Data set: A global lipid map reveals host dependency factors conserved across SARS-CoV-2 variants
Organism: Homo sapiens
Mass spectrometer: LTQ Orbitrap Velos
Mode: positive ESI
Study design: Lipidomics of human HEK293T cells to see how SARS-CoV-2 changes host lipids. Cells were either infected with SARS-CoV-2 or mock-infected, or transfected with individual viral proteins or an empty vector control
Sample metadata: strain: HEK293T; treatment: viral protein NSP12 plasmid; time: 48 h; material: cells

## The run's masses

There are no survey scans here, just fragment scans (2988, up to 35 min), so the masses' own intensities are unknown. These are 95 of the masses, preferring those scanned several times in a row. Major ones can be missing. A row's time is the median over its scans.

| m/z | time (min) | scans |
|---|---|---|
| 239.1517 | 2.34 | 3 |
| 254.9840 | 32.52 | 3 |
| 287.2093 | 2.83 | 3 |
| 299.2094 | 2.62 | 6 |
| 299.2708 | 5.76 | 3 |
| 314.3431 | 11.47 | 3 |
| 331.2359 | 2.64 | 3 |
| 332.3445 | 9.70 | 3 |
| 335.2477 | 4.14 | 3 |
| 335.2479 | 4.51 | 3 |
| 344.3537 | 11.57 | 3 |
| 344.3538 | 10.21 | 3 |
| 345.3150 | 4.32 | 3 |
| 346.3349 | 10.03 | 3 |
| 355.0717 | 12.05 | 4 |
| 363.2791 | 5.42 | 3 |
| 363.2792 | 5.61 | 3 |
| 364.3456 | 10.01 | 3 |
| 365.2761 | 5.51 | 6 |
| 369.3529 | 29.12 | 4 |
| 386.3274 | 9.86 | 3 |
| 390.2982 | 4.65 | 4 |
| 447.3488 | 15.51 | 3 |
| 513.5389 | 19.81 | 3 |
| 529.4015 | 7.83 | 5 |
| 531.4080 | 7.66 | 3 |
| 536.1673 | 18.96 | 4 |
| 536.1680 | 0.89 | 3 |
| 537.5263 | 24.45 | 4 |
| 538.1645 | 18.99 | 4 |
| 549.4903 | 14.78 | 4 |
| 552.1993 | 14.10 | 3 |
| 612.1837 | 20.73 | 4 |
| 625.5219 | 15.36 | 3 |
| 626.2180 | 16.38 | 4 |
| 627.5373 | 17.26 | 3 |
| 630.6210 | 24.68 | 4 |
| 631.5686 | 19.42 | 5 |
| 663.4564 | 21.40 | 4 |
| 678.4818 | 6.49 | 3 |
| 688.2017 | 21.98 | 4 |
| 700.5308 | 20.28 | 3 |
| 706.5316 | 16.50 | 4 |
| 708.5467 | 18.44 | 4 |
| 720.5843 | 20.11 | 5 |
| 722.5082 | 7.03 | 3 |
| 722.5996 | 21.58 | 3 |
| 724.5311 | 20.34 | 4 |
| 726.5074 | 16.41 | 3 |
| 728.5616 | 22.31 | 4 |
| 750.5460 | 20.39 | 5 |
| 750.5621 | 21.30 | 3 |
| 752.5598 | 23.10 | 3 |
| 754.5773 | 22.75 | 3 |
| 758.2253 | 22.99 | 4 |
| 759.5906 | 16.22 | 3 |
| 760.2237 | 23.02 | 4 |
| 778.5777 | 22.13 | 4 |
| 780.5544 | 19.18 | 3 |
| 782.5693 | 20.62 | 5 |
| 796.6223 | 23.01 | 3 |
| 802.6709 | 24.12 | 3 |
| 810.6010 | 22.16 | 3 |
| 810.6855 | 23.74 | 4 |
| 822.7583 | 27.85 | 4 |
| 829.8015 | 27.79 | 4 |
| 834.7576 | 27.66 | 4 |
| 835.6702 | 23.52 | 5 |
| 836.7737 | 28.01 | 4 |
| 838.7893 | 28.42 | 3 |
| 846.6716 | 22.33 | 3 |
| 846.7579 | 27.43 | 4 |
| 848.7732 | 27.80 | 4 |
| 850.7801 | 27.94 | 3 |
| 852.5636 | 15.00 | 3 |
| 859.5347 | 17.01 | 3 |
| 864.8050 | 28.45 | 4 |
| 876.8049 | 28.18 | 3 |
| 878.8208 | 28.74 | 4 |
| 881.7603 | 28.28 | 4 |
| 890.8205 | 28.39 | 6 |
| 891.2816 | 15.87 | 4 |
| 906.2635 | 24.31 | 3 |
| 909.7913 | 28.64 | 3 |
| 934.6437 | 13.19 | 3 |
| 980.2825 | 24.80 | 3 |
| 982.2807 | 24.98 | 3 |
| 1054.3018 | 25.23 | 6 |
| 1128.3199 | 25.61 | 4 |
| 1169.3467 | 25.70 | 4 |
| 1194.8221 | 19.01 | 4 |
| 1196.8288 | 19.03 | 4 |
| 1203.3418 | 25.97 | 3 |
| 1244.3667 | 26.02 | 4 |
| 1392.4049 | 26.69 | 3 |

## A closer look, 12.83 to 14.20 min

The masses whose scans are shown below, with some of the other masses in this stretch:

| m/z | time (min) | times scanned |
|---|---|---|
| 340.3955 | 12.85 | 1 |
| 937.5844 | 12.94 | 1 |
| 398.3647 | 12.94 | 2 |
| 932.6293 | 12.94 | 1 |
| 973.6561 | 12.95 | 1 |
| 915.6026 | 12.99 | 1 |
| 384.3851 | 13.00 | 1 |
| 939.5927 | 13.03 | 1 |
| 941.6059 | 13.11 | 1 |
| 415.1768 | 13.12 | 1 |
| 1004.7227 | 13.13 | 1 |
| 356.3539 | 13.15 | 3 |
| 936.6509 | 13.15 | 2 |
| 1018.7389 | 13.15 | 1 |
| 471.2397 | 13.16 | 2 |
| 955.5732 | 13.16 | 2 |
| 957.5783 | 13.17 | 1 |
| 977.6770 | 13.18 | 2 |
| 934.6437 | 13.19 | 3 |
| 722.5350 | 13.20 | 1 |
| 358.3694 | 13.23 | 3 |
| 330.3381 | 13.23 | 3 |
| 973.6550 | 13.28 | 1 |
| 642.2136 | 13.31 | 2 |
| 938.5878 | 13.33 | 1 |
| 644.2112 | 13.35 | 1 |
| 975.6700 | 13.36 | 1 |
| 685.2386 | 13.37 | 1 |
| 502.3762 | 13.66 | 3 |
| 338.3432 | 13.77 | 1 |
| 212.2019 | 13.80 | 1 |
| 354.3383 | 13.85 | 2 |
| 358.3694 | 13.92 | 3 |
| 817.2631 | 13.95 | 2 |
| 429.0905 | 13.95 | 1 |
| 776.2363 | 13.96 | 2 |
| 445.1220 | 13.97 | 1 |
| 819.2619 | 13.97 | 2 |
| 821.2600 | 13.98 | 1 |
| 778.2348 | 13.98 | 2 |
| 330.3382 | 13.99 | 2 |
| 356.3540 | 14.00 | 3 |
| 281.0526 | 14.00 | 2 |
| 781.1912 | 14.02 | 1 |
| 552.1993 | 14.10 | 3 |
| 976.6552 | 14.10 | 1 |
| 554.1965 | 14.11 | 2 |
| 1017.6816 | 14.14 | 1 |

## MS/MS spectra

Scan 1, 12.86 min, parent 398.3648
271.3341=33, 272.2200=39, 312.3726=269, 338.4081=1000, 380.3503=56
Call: Ion formula probably C24H48NO3+. A better scan would help confirm this. Some main peaks are unassigned, so the spectrum may be mixed.

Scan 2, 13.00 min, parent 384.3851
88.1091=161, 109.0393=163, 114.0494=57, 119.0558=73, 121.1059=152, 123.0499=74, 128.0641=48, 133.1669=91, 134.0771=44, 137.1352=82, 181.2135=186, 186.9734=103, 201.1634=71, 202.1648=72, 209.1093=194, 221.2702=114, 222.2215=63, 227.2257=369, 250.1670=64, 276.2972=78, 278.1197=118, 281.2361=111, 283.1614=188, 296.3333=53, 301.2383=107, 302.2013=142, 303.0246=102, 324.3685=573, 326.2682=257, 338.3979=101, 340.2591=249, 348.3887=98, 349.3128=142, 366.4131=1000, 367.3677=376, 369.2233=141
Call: Ion formula probably C24H50NO2+. Some main peaks are unassigned, so the spectrum may be mixed.

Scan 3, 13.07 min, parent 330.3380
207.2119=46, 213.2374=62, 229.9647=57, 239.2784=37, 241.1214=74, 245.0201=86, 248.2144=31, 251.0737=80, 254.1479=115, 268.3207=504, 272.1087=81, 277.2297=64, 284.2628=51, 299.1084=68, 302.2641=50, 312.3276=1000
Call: The ion is C20H44NO2+. Estimated probability 0.97.

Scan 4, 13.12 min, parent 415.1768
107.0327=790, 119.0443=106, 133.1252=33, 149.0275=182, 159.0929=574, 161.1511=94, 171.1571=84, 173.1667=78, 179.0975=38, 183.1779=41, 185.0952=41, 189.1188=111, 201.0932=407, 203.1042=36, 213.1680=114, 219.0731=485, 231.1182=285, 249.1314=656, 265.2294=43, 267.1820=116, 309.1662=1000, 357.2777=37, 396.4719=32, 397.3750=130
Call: Fragments with one fitting formula: 159.0929 C10H11N2+. Often a marker: 159.0929 (tryptophan immonium); isomers are possible.

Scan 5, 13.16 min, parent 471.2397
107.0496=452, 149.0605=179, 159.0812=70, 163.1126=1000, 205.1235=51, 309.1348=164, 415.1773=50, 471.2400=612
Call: The ion is C27H35O7+. Estimated probability 0.97.

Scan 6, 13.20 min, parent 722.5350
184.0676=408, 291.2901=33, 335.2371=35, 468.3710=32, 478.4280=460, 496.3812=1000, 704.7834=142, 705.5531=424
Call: Ion formula probably C38H77NO9P+. A better scan would help confirm this.

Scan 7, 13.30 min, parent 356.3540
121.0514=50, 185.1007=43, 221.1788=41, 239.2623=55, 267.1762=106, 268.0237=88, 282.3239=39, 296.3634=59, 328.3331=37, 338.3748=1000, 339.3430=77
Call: The ion is C22H46NO2+. Some main peaks are unassigned, so the spectrum may be mixed.

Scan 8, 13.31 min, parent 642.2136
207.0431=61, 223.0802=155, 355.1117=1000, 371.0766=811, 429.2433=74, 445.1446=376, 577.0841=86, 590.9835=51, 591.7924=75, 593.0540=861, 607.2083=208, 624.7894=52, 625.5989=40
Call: Reads as siloxane background ion. A better scan would help confirm this. Estimated probability 0.93.

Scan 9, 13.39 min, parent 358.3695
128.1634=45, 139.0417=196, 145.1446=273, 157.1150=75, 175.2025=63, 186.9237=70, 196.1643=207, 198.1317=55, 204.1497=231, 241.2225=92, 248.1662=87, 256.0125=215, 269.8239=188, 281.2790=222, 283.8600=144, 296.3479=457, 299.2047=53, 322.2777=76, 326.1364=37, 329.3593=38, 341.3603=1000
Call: Ion formula probably C22H48NO2+.

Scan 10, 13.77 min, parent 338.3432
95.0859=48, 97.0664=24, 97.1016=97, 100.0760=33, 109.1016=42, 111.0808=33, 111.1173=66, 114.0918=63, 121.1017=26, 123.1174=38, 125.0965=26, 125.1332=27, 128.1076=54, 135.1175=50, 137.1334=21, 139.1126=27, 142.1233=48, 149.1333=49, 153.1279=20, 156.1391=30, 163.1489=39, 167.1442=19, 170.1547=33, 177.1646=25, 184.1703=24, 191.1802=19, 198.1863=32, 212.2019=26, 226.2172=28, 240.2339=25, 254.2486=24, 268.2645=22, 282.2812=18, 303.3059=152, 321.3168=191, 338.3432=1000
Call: C22H43NO, seen as [M+H]+: FA 22:1 amide. Belongs to fatty acid amide.

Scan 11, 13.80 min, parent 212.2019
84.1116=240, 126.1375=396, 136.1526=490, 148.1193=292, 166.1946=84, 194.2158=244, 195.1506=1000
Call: Ion formula probably C13H26NO+. Some main peaks are unassigned, so the spectrum may be mixed.

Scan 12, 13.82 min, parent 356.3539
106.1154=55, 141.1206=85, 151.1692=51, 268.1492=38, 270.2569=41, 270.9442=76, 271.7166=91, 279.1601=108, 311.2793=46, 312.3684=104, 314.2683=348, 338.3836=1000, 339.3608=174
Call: The ion is C22H46NO2+. Some main peaks are unassigned, so the spectrum may be mixed.

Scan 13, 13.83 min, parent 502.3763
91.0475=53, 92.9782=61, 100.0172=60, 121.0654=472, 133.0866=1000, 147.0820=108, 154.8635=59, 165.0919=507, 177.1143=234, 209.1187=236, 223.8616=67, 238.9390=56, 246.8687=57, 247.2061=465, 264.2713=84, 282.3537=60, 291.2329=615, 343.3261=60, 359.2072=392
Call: [M+NH4]+ of C27H48O7; a weak lead is CCCCCCCCCc1ccc(OCCOCCOCCOCCOCCOCCO)cc1 or something close to it. Estimated probability 0.51. Likely class: Benzene and substituted derivatives.
Chance of each structure for C27H48O7 [M+NH4]+:
- CCCCCCCCCc1ccc(OCCOCCOCCOCCOCCOCCO)cc1: 37%
- CCCCCCC(C)(C)c1ccc(OCCOCCOCCOCCOCCOCCO)cc1: 29%
- CCC(C)CCC(CC)c1ccc(OCCOCCOCCOCCOCCOCCO)cc1: 4%
- none of these: 30%

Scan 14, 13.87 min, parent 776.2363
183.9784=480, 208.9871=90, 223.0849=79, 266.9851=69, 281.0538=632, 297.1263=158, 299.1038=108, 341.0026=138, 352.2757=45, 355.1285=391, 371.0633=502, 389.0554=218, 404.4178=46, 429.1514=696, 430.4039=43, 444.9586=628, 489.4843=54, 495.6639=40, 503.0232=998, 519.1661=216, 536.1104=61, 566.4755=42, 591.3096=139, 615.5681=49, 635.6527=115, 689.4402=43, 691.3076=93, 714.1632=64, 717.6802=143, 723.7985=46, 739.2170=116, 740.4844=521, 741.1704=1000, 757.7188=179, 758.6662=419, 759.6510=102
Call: Reads as siloxane background ion. A better scan would help confirm this. Estimated probability 0.93.

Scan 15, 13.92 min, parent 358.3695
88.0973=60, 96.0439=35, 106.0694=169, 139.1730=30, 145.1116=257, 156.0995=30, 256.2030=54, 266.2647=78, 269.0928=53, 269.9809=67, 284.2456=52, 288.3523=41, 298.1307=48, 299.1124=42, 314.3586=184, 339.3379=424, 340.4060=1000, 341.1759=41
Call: Ion formula probably C22H48NO2+.

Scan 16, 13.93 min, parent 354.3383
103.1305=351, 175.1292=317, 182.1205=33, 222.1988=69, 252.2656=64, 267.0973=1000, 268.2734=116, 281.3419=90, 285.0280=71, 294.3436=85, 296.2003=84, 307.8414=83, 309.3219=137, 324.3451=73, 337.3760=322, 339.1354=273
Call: Ion formula probably C22H44NO2+. A better scan would help confirm this. Some main peaks are unassigned, so the spectrum may be mixed.

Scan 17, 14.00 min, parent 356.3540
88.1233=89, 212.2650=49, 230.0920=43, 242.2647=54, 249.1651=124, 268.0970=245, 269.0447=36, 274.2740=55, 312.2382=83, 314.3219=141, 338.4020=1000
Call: The ion is C22H46NO2+. Some main peaks are unassigned, so the spectrum may be mixed.

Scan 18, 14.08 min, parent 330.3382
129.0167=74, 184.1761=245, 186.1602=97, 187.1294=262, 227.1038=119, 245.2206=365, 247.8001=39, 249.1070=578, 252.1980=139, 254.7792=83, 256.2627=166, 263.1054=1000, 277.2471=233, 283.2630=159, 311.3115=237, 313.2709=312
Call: Ion formula probably C20H44NO2+. Some main peaks are unassigned, so the spectrum may be mixed.

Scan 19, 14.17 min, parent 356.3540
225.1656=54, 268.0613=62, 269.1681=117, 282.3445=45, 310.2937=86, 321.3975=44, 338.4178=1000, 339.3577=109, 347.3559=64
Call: The ion is C22H46NO2+. A better scan would help confirm this. Some main peaks are unassigned, so the spectrum may be mixed.

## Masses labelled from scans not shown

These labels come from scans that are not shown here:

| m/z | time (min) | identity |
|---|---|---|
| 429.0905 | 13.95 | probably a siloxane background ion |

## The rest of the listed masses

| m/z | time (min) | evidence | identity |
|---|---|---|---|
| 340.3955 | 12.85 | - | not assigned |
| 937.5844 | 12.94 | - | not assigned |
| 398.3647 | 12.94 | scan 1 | tentatively C24H48NO3+ (the spectrum may be mixed) |
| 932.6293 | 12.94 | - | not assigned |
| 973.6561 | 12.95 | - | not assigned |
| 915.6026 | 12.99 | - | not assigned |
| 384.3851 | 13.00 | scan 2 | tentatively C24H50NO2+ (the spectrum may be mixed) |
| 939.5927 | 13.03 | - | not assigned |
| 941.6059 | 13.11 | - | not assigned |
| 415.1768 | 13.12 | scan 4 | not assigned |
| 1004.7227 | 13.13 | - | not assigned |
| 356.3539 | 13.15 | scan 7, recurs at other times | probably C22H46NO2+ (the spectrum may be mixed) (perhaps background, or a peak's tail) |
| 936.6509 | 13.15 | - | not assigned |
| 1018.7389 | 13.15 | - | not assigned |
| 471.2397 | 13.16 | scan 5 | C27H35O7+ |
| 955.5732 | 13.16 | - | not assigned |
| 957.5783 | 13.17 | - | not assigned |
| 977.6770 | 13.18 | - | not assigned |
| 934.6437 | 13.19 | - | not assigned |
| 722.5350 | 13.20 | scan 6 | tentatively C38H77NO9P+ |
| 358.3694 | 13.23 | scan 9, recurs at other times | tentatively C22H48NO2+ (perhaps background, or a peak's tail) |
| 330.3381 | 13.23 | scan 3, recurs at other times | C20H44NO2+ (perhaps background, or a peak's tail) |
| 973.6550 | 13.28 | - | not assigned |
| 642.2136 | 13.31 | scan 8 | probably a siloxane background ion |
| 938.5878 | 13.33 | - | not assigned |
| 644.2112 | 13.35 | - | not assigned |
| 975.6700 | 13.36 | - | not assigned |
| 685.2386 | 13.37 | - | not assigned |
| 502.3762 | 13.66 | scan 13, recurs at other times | tentatively CCCCCCCCCc1ccc(OCCOCCOCCOCCOCCOCCO)cc1 or an isomer, C27H48O7 [M+NH4]+, usually a lab contaminant (perhaps background, or a peak's tail) |
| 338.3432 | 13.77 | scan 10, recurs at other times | putatively FA 22:1 amide, C22H43NO [M+H]+, usually a lab contaminant (perhaps background, or a peak's tail) |
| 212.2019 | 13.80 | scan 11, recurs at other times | tentatively C13H26NO+ (the spectrum may be mixed) (perhaps background, or a peak's tail) |
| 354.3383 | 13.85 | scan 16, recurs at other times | tentatively C22H44NO2+ (the spectrum may be mixed) (perhaps background, or a peak's tail) |
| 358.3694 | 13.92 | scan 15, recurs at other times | tentatively C22H48NO2+ (perhaps background, or a peak's tail) |
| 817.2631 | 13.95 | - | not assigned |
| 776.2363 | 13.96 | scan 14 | probably a siloxane background ion |
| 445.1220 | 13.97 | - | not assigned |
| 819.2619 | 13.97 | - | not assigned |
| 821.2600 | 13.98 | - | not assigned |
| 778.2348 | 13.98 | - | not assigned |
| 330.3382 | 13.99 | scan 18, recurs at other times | tentatively C20H44NO2+ (the spectrum may be mixed) (perhaps background, or a peak's tail) |
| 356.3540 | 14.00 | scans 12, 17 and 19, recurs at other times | probably C22H46NO2+ (the spectrum may be mixed) (perhaps background, or a peak's tail) |
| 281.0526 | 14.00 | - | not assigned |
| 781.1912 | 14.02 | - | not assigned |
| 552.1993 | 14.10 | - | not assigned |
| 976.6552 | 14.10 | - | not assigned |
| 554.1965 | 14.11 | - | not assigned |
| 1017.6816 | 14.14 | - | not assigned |